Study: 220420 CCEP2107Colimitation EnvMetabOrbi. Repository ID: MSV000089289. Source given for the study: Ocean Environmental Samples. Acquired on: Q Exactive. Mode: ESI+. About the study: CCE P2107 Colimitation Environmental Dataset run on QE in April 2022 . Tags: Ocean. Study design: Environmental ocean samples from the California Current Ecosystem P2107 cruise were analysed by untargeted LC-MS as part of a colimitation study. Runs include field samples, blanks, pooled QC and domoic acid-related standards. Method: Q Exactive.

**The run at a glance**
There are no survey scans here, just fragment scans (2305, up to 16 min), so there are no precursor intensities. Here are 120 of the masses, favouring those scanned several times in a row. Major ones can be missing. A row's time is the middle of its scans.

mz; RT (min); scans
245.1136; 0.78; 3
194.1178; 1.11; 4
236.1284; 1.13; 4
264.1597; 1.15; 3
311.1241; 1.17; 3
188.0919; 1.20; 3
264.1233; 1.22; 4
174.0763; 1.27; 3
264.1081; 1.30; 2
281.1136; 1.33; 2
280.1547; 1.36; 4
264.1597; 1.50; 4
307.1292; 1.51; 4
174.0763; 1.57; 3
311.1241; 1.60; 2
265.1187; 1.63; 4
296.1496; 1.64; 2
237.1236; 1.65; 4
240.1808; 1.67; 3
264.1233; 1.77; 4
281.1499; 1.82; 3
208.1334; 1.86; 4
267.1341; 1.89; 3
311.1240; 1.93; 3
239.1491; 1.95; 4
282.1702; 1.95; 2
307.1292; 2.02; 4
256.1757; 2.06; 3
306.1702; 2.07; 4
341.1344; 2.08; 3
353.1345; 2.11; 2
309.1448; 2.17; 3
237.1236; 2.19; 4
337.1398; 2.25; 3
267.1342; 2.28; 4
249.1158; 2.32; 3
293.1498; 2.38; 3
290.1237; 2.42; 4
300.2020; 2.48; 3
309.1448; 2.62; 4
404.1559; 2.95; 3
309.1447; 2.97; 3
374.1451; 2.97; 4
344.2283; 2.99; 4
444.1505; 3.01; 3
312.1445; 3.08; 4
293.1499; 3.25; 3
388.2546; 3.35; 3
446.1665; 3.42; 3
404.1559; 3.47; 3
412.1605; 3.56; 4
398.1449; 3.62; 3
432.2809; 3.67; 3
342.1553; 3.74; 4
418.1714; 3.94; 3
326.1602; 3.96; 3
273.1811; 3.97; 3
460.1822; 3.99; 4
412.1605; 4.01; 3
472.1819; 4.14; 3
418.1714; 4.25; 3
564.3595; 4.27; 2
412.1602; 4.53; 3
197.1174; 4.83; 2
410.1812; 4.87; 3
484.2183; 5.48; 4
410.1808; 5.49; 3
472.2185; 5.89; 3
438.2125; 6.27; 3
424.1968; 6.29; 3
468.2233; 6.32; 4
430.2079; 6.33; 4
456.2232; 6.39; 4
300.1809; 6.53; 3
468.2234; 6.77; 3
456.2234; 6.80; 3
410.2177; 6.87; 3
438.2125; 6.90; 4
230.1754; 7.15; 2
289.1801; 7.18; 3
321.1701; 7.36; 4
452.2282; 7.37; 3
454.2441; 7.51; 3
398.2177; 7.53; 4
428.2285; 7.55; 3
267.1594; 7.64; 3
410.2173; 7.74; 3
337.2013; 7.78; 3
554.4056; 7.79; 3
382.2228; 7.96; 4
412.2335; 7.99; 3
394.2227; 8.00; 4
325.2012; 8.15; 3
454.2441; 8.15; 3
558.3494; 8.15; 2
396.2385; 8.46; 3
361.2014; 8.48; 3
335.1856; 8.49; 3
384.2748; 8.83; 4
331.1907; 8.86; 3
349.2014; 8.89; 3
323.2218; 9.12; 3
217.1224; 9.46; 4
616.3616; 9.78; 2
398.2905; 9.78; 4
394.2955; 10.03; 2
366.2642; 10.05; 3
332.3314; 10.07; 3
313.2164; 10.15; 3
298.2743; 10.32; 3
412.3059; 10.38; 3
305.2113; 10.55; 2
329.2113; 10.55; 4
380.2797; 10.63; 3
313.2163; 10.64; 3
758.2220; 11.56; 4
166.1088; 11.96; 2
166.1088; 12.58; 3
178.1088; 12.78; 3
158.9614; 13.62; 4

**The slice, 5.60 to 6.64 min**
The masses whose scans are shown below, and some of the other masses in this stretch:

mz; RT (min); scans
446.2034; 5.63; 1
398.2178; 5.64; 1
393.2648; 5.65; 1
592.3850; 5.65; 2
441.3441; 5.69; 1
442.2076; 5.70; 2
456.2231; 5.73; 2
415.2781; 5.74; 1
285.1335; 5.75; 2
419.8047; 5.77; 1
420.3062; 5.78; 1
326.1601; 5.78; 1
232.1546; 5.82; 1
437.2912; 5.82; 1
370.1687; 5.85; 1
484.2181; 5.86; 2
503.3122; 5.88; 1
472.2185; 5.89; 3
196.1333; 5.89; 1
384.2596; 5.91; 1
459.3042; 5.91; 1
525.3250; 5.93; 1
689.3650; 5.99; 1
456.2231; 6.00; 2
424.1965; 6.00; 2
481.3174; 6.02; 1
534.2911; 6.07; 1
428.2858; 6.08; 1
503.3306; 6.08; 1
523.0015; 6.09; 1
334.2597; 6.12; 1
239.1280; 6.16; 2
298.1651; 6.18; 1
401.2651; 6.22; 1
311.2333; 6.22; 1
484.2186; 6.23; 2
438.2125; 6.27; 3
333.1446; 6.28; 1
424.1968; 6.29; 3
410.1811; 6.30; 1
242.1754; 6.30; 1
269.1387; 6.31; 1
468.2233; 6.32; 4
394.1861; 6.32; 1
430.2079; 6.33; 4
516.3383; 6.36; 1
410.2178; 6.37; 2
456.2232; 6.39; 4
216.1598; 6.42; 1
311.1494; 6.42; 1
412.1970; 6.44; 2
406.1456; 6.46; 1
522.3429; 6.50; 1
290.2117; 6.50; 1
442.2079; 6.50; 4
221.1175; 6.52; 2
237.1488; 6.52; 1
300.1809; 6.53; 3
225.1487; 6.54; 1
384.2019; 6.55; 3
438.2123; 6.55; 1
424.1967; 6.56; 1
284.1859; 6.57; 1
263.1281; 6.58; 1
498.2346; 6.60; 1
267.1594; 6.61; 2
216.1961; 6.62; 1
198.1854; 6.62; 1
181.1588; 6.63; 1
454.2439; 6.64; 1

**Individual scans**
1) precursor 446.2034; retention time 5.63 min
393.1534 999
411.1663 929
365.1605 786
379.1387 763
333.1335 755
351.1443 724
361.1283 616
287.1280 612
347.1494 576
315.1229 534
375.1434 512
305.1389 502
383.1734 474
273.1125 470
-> Likely formula C20H28O10 ([M+NH4]+, ion C20H32NO10+).
Peaks: 411.1663 = C20H27O9+ (H2O + NH3 lost) | 379.1387 = C19H23O8+ | 375.1434 = C20H23O7+ | 365.1605 = C19H25O7+ | 361.1283 = C19H21O7+ | 351.1443 = C18H23O7+ | 347.1494 = C19H23O6+ | 333.1335 = C18H21O6+ | 315.1229 = C18H19O5+ | 305.1389 = C17H21O5+ | 287.1280 = C17H19O4+

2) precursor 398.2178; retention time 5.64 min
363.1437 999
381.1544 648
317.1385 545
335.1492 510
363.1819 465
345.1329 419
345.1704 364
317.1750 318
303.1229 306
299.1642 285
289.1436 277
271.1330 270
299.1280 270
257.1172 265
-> Likely formula C20H28O7 ([M+NH4]+, ion C20H32NO7+).
Peaks: 345.1704 = C20H25O5+ (2 H2O + NH3 lost) | 335.1492 = C18H23O6+ | 317.1750 = C19H25O4+ | 317.1385 = C18H21O5+ | 303.1229 = C17H19O5+ | 299.1642 = C19H23O3+ | 299.1280 = C18H19O4+ | 289.1436 = C17H21O4+ | 271.1330 = C17H19O3+

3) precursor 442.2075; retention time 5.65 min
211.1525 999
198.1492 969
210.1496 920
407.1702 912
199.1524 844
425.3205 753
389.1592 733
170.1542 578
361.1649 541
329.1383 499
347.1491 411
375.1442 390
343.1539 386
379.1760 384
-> Ion formula C21H32NO9+; adduct and structure open.
Peaks: 407.1702 = C21H27O8+ (H2O + NH3 lost) | 389.1592 = C21H25O7+ (2 H2O + NH3 lost) | 379.1760 = C20H27O7+ (CH5NO2 lost) | 375.1442 = C20H23O7+ | 361.1649 = C20H25O6+ | 347.1491 = C19H23O6+ | 343.1539 = C20H23O5+ | 329.1383 = C19H21O5+ | 210.1496 = C12H20NO2+ | 198.1492 = C11H20NO2+ | 170.1542 = C10H20NO+

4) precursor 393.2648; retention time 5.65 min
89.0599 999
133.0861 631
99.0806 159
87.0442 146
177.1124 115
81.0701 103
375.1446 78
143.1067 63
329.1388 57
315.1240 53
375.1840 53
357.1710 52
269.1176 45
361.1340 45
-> Ion formula probably C23H37O5+.
Peaks: 143.1067 = C8H15O2+ | 99.0806 = C6H11O+ | 87.0442 = C4H7O2+ | 81.0701 = C6H9+

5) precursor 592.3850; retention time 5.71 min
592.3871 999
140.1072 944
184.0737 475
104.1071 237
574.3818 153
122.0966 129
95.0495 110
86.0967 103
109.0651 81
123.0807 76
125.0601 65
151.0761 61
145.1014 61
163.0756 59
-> Ranked ion formulas (unconfirmed): C33H54NO8+ 0.75. If C33H54NO8+: peaks explained: 163.0756 C10H11O2+, 151.0761 C9H11O2+, 145.1014 C11H13+, 140.1072 C8H14NO+, 125.0601 C7H9O2+, 123.0807 C8H11O+, 122.0966 C8H12N+, 109.0651 C7H9O+, 104.1071 C5H14NO+, 95.0495 C6H7O+, 86.0967 C5H12N+. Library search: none.

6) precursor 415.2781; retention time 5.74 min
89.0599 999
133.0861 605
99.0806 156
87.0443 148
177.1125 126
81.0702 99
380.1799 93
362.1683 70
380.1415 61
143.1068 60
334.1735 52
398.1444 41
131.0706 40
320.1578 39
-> Low-mass fragments fit 143.1068 C8H15O2+, 133.0861 C6H13O3+, 99.0806 C6H11O+, 89.0599 C4H9O2+, 87.0443 C4H7O2+, 81.0702 C6H9+. Possible markers: 133.0861 (polyethylene glycol unit), 89.0599 (polyethylene glycol unit). No formula scored well. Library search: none.

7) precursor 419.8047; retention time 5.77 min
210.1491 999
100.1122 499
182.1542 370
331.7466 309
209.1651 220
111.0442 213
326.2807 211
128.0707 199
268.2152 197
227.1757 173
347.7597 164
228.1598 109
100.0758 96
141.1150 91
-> Low-mass fragments fit 128.0707 C6H10NO2+, 111.0442 C6H7O2+, 100.1122 C6H14N+, 100.0758 C5H10NO+. No formula scored well. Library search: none.

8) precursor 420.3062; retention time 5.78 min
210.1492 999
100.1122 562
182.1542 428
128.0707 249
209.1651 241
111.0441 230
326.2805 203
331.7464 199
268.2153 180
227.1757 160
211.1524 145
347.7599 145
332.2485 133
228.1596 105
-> Low-mass fragments fit 128.0707 C6H10NO2+, 111.0441 C6H7O2+, 100.1122 C6H14N+. No formula scored well. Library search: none.

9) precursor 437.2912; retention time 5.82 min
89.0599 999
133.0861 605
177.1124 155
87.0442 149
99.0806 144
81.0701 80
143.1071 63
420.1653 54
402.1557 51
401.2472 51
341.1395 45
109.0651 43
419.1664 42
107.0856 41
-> Low-mass fragments fit 143.1071 C8H15O2+, 133.0861 C6H13O3+, 99.0806 C6H11O+, 89.0599 C4H9O2+, 87.0442 C4H7O2+, 81.0701 C6H9+. Possible markers: 133.0861 (polyethylene glycol unit), 89.0599 (polyethylene glycol unit). Ranked ion formulas (unconfirmed): C25H41O6+ 0.25. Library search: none.

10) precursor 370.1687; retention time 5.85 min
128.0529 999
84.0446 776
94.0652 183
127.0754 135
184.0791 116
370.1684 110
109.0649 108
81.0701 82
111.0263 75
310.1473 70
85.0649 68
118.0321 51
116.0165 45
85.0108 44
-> Likely formula C18H27NO5S ([M+H]+, ion C18H28NO5S+).
Peaks: 370.1684 = C18H28NO5S+ precursor | 310.1473 = C16H24NO3S+ (C2H4O2 lost) | 184.0791 = C9H14NOS+ (C9H14O4 lost) | 128.0529 = C6H10NS+ | 127.0754 = C7H11O2+ | 118.0321 = C4H8NOS+ | 116.0165 = C4H6NOS+ | 111.0263 = C6H7S+ | 109.0649 = C7H9O+ | 94.0652 = C6H8N+ | 85.0649 = C5H9O+ | 85.0108 = C4H5S+ | 84.0446 = C4H6NO+ | 81.0701 = C6H9+

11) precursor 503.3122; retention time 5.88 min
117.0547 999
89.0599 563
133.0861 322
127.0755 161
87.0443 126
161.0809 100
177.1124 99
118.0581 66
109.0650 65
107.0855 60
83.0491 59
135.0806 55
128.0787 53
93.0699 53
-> Low-mass fragments fit 161.0809 C7H13O4+, 135.0806 C9H11O+, 133.0861 C6H13O3+, 127.0755 C7H11O2+, 117.0547 C5H9O3+, 109.0650 C7H9O+, 107.0855 C8H11+, 93.0699 C7H9+, 89.0599 C4H9O2+, 87.0443 C4H7O2+, 83.0491 C5H7O+. Possible markers: 133.0861 (polyethylene glycol unit), 89.0599 (polyethylene glycol unit). No formula scored well. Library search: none.

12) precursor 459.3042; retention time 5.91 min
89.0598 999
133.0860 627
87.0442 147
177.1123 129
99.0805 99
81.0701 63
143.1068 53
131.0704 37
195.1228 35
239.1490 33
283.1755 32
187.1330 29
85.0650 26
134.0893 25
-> Low-mass fragments fit 143.1068 C8H15O2+, 133.0860 C6H13O3+, 99.0805 C6H11O+, 89.0598 C4H9O2+, 87.0442 C4H7O2+, 81.0701 C6H9+. Possible markers: 133.0860 (polyethylene glycol unit), 89.0598 (polyethylene glycol unit). No formula scored well. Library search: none.

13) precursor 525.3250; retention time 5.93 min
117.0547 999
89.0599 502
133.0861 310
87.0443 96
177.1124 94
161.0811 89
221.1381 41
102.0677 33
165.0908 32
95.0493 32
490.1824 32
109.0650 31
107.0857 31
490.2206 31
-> Ranked ion formulas (unconfirmed): C29H49O6S+ 0.79. If C29H49O6S+: fragments: 161.0811 C7H13O4+, 117.0547 C5H9O3+, 87.0443 C4H7O2+. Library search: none.

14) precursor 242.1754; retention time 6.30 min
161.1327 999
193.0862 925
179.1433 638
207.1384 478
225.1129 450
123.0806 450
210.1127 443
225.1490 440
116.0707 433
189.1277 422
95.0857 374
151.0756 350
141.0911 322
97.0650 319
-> Ion formula C13H24NO3+; adduct and structure open.
Peaks: 225.1490 = C13H21O3+ (NH3 lost) | 207.1384 = C13H19O2+ (H2O + NH3 lost) | 189.1277 = C13H17O+ (2 H2O + NH3 lost) | 179.1433 = C12H19O+ (CH5NO2 lost) | 161.1327 = C12H17+ | 141.0911 = C8H13O2+ (C5H11NO lost) | 123.0806 = C8H11O+ (C5H13NO2 lost) | 97.0650 = C6H9O+ (C7H15NO2 lost) | 95.0857 = C7H11+ (C6H13NO3 lost)

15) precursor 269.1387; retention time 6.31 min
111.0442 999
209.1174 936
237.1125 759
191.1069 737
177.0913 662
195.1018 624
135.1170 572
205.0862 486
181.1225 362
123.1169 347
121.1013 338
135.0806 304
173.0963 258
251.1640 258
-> Ion formula C14H21O5+; adduct and structure open.
Peaks: 237.1125 = C13H17O4+ (CH4O lost) | 209.1174 = C12H17O3+ (C2H4O2 lost) | 205.0862 = C12H13O3+ | 195.1018 = C11H15O3+ (C3H6O2 lost) | 191.1069 = C12H15O2+ (C2H6O3 lost) | 181.1225 = C11H17O2+ (C3H4O3 lost) | 177.0913 = C11H13O2+ (C3H8O3 lost) | 173.0963 = C12H13O+ | 135.1170 = C10H15+ (C4H6O5 lost) | 135.0806 = C9H11O+ (C5H10O4 lost) | 123.1169 = C9H15+ (C5H6O5 lost) | 121.1013 = C9H13+ (C5H8O5 lost) | 111.0442 = C6H7O2+ (C8H14O3 lost)

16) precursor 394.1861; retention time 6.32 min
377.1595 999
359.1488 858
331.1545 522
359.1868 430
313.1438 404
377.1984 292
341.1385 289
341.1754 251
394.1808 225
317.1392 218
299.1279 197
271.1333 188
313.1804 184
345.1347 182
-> Ion formula C20H28NO7+; adduct and structure open.
Peaks: 377.1595 = C20H25O7+ (NH3 lost) | 359.1488 = C20H23O6+ (H2O + NH3 lost) | 345.1347 = C19H21O6+ | 341.1385 = C20H21O5+ (2 H2O + NH3 lost) | 331.1545 = C19H23O5+ (CH5NO2 lost) | 317.1392 = C18H21O5+ (C2H7NO2 lost) | 313.1438 = C19H21O4+ | 299.1279 = C18H19O4+ | 271.1333 = C17H19O3+ (C3H9NO4 lost)

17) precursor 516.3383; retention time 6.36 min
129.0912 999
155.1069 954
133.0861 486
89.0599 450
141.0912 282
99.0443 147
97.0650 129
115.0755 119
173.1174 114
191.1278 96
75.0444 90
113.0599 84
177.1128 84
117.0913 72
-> Likely formula C23H46O11 ([M+NH4]+, ion C23H50NO11+).
Peaks: 191.1278 = C9H19O4+ | 177.1128 = C8H17O4+ | 173.1174 = C9H17O3+ | 155.1069 = C9H15O2+ | 141.0912 = C8H13O2+ | 133.0861 = C6H13O3+ | 129.0912 = C7H13O2+ | 117.0913 = C6H13O2+ | 115.0755 = C6H11O2+ | 113.0599 = C6H9O2+ | 99.0443 = C5H7O2+ | 97.0650 = C6H9O+ | 89.0599 = C4H9O2+ | 75.0444 = C3H7O2+

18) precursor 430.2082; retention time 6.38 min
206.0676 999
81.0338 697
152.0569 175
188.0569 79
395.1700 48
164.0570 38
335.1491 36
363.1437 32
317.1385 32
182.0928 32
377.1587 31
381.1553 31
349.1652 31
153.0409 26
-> Ion formula C20H32NO9+; adduct and structure open. This scan alone may not settle the call.

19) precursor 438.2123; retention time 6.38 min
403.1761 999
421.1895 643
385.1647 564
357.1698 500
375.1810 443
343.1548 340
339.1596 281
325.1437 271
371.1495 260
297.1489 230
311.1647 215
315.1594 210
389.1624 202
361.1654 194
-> Likely formula C22H28O8 ([M+NH4]+, ion C22H32NO8+).
Peaks: 403.1761 = C22H27O7+ (H2O + NH3 lost) | 385.1647 = C22H25O6+ (2 H2O + NH3 lost) | 375.1810 = C21H27O6+ (CH5NO2 lost) | 371.1495 = C21H23O6+ | 361.1654 = C20H25O6+ (C2H7NO2 lost) | 357.1698 = C21H25O5+ | 343.1548 = C20H23O5+ | 339.1596 = C21H23O4+ | 325.1437 = C20H21O4+ | 315.1594 = C19H23O4+ (C3H9NO4 lost) | 311.1647 = C20H23O3+ | 297.1489 = C19H21O3+

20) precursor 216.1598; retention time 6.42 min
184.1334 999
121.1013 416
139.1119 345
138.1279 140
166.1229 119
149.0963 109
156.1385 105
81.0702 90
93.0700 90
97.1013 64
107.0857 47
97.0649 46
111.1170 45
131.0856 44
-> Likely formula C11H21NO3 ([M+H]+, ion C11H22NO3+).
Peaks: 184.1334 = C10H18NO2+ (CH4O lost) | 166.1229 = C10H16NO+ | 156.1385 = C9H18NO+ (C2H4O2 lost) | 149.0963 = C10H13O+ | 139.1119 = C9H15O+ (C2H7NO2 lost) | 138.1279 = C9H16N+ (C2H6O3 lost) | 131.0856 = C10H11+ | 121.1013 = C9H13+ | 111.1170 = C8H15+ (C3H7NO3 lost) | 107.0857 = C8H11+ | 97.1013 = C7H13+ (C4H9NO3 lost) | 97.0649 = C6H9O+ (C5H13NO2 lost) | 93.0700 = C7H9+ | 81.0702 = C6H9+ (C5H13NO3 lost)

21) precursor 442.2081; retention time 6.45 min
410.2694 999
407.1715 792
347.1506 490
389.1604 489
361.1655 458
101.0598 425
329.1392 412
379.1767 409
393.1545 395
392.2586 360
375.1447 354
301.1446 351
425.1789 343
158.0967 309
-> Ion formula C21H32NO9+; adduct and structure open.
Peaks: 407.1715 = C21H27O8+ (H2O + NH3 lost) | 393.1545 = C20H25O8+ | 389.1604 = C21H25O7+ (2 H2O + NH3 lost) | 379.1767 = C20H27O7+ (CH5NO2 lost) | 375.1447 = C20H23O7+ | 361.1655 = C20H25O6+ | 329.1392 = C19H21O5+ | 301.1446 = C18H21O4+ | 158.0967 = C11H12N+ | 101.0598 = C5H9O2+

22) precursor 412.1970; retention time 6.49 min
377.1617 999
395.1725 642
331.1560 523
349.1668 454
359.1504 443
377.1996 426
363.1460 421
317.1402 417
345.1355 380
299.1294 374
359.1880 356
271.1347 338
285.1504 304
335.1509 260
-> Likely formula C20H26O8 ([M+NH4]+, ion C20H30NO8+).

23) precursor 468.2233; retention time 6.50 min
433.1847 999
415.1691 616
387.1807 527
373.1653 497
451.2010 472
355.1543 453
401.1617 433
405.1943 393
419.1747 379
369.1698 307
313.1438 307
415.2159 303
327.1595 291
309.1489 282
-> Likely formula C23H30O9 ([M+NH4]+, ion C23H34NO9+).
Peaks: 387.1807 = C22H27O6+ | 373.1653 = C21H25O6+ | 369.1698 = C22H25O5+ | 355.1543 = C21H23O5+ | 327.1595 = C20H23O4+ | 309.1489 = C20H21O3+

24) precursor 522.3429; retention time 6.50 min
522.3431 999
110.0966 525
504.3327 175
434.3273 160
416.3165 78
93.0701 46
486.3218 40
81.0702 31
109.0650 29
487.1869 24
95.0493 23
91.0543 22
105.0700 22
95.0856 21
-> Ion formula C29H48NO7+; adduct and structure open.
Peaks: 522.3431 = C29H48NO7+ precursor | 504.3327 = C29H46NO6+ (H2O lost) | 486.3218 = C29H44NO5+ (2 H2O lost) | 434.3273 = C26H44NO4+ (C3H4O3 lost) | 416.3165 = C26H42NO3+ (C3H6O4 lost) | 110.0966 = C7H12N+ | 109.0650 = C7H9O+ | 105.0700 = C8H9+ | 95.0856 = C7H11+ | 95.0493 = C6H7O+ | 93.0701 = C7H9+ | 91.0543 = C7H7+ | 81.0702 = C6H9+

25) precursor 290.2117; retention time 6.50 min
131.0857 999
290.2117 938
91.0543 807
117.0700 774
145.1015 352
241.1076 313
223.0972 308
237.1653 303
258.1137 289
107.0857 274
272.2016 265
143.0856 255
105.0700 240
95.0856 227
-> Ion formula C18H28NO2+; adduct and structure open.
Peaks: 290.2117 = C18H28NO2+ precursor | 272.2016 = C18H26NO+ (H2O lost) | 145.1015 = C11H13+ (C7H15NO2 lost) | 143.0856 = C11H11+ (C7H17NO2 lost) | 131.0857 = C10H11+ (C8H17NO2 lost) | 117.0700 = C9H9+ (C9H19NO2 lost) | 107.0857 = C8H11+ (C10H17NO2 lost) | 105.0700 = C8H9+ (C10H19NO2 lost) | 95.0856 = C7H11+ (C11H17NO2 lost) | 91.0543 = C7H7+ (C11H21NO2 lost)

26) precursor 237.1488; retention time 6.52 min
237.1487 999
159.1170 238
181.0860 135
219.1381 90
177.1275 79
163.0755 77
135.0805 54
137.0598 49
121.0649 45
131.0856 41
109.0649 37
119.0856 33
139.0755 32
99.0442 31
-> Likely formula C14H20O3 ([M+H]+, ion C14H21O3+).
Peaks: 237.1487 = C14H21O3+ precursor | 219.1381 = C14H19O2+ (H2O lost) | 181.0860 = C10H13O3+ (C4H8 lost) | 177.1275 = C12H17O+ (C2H4O2 lost) | 163.0755 = C10H11O2+ (C4H10O lost) | 159.1170 = C12H15+ (C2H6O3 lost) | 139.0755 = C8H11O2+ (C6H10O lost) | 137.0598 = C8H9O2+ (C6H12O lost) | 135.0805 = C9H11O+ (C5H10O2 lost) | 131.0856 = C10H11+ (C4H10O3 lost) | 121.0649 = C8H9O+ (C6H12O2 lost) | 119.0856 = C9H11+ (C5H10O3 lost) | 109.0649 = C7H9O+ (C7H12O2 lost) | 99.0442 = C5H7O2+ (C9H14O lost)

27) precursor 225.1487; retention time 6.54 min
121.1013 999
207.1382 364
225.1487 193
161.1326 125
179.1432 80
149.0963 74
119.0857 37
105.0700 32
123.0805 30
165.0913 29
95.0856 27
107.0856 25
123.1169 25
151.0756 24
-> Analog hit: 2-Methyl-3-methoxy-4-phenylbutyric acid | COC(Cc1ccccc1)C(C)C(=O)O | [M+H]+ | delta +16.0313 | +CH4. (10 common, 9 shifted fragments) Ion C13H21O3+, neutral C13H20O3. The formula is firmer than the structure.
Peaks: 225.1487 = C13H21O3+ precursor | 207.1382 = C13H19O2+ (H2O lost) | 179.1432 = C12H19O+ (CH2O2 lost) | 165.0913 = C10H13O2+ (C3H8O lost) | 161.1326 = C12H17+ (CH2O2 + H2O lost) | 149.0963 = C10H13O+ (C3H8O2 lost) | 123.1169 = C9H15+ (C4H6O3 lost) | 123.0805 = C8H11O+ (C5H10O2 lost) | 121.1013 = C9H13+ (C4H8O3 lost) | 119.0857 = C9H11+ (C4H10O3 lost) | 107.0856 = C8H11+ (C5H10O3 lost) | 105.0700 = C8H9+ (C5H12O3 lost) | 95.0856 = C7H11+ (C6H10O3 lost)

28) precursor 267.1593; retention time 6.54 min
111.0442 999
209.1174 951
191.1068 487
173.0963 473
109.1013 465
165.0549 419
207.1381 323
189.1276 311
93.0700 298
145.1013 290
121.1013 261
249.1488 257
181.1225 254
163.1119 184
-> Ion formula C15H23O4+; adduct and structure open.
Peaks: 249.1488 = C15H21O3+ (H2O lost) | 209.1174 = C12H17O3+ (C3H6O lost) | 207.1381 = C13H19O2+ (C2H4O2 lost) | 191.1068 = C12H15O2+ (C3H8O2 lost) | 189.1276 = C13H17O+ (C2H6O3 lost) | 181.1225 = C11H17O2+ (C4H6O2 lost) | 173.0963 = C12H13O+ | 165.0549 = C9H9O3+ (C6H14O lost) | 163.1119 = C11H15O+ (C4H8O3 lost) | 145.1013 = C11H13+ (C4H10O4 lost) | 121.1013 = C9H13+ (C6H10O4 lost) | 111.0442 = C6H7O2+ (C9H16O2 lost) | 109.1013 = C8H13+ (C7H10O4 lost) | 93.0700 = C7H9+ (C8H14O4 lost)

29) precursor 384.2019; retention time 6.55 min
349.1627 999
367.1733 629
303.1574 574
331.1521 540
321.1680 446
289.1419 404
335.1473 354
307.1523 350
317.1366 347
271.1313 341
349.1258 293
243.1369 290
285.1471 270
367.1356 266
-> Ion formula C19H30NO7+; adduct and structure open. This scan alone may not settle the call.

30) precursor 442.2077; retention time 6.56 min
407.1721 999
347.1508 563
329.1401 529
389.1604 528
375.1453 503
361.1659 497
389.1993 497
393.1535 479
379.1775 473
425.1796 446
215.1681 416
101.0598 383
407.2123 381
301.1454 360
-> Ion formula C21H32NO9+; adduct and structure open.

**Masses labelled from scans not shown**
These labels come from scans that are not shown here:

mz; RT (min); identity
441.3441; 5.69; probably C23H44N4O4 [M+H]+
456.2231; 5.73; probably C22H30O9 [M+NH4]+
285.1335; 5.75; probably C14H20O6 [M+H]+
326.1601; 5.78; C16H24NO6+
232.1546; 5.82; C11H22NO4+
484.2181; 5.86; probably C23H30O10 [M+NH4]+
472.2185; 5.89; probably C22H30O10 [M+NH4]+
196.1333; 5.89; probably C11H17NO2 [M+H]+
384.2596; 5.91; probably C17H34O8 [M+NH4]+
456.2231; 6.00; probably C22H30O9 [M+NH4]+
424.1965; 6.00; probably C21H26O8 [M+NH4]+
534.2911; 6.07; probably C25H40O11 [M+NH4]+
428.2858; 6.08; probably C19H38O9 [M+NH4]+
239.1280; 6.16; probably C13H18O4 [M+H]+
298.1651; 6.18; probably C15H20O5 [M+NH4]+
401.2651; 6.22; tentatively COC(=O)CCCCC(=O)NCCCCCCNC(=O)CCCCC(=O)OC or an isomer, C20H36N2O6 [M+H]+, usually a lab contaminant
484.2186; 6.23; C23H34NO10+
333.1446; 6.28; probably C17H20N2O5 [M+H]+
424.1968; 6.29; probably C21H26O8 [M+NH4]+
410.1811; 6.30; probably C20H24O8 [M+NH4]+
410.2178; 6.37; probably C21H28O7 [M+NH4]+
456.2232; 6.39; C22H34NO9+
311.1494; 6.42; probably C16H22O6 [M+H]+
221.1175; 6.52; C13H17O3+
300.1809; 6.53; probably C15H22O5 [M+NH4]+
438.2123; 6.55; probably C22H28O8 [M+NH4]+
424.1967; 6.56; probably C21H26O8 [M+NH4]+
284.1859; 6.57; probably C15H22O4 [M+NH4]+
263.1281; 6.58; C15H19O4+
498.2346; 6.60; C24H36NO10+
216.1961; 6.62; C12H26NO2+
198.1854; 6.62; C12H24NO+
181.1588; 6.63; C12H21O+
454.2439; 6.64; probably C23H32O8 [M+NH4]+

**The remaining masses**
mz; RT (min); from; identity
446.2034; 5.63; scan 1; probably C20H28O10 [M+NH4]+
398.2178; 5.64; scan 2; probably C20H28O7 [M+NH4]+
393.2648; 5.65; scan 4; tentatively C23H37O5+, in a PEG-type series, so probably a contaminant
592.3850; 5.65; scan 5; no label
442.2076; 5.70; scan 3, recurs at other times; C21H32NO9+ (perhaps background, or a peak's tail)
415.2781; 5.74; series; probably an ethoxylated polymer, in a series 44.026 Da apart in neutral mass
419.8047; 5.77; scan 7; no label
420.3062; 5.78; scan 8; no label
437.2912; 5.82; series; probably an ethoxylated polymer, in a series 44.026 Da apart in neutral mass
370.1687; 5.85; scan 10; probably C18H27NO5S [M+H]+
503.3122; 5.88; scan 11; no label
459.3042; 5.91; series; probably an ethoxylated polymer, in a series 44.026 Da apart in neutral mass
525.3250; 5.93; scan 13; no label
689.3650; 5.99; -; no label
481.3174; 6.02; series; probably an ethoxylated polymer, in a series 44.026 Da apart in neutral mass
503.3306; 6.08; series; probably an ethoxylated polymer, in a series 44.026 Da apart in neutral mass
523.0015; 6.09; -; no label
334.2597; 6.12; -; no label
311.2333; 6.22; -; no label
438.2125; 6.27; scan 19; probably C22H28O8 [M+NH4]+
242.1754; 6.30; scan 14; C13H24NO3+
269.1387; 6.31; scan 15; C14H21O5+
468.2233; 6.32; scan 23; probably C23H30O9 [M+NH4]+
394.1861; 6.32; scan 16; C20H28NO7+
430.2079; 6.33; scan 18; probably C20H32NO9+
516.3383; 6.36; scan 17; probably C23H46O11 [M+NH4]+
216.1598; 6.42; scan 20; probably C11H21NO3 [M+H]+
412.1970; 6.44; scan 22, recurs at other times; probably C20H26O8 [M+NH4]+ (perhaps background, or a peak's tail)
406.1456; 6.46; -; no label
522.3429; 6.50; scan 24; C29H48NO7+
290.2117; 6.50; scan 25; C18H28NO2+
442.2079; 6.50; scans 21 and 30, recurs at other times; C21H32NO9+ (perhaps background, or a peak's tail)
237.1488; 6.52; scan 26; probably C14H20O3 [M+H]+
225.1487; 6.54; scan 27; probably C13H20O3 [M+H]+
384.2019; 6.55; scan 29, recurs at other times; probably C19H30NO7+ (perhaps background, or a peak's tail)
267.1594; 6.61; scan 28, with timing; probably [M+H]+ of the molecule that gives 284.1859 (C15H22O4)

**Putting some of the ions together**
- At 6.57 min, 2 masses probably come from one molecule, C15H22O4: 284.1859 [M+NH4]+ and 267.1594 [M+H]+.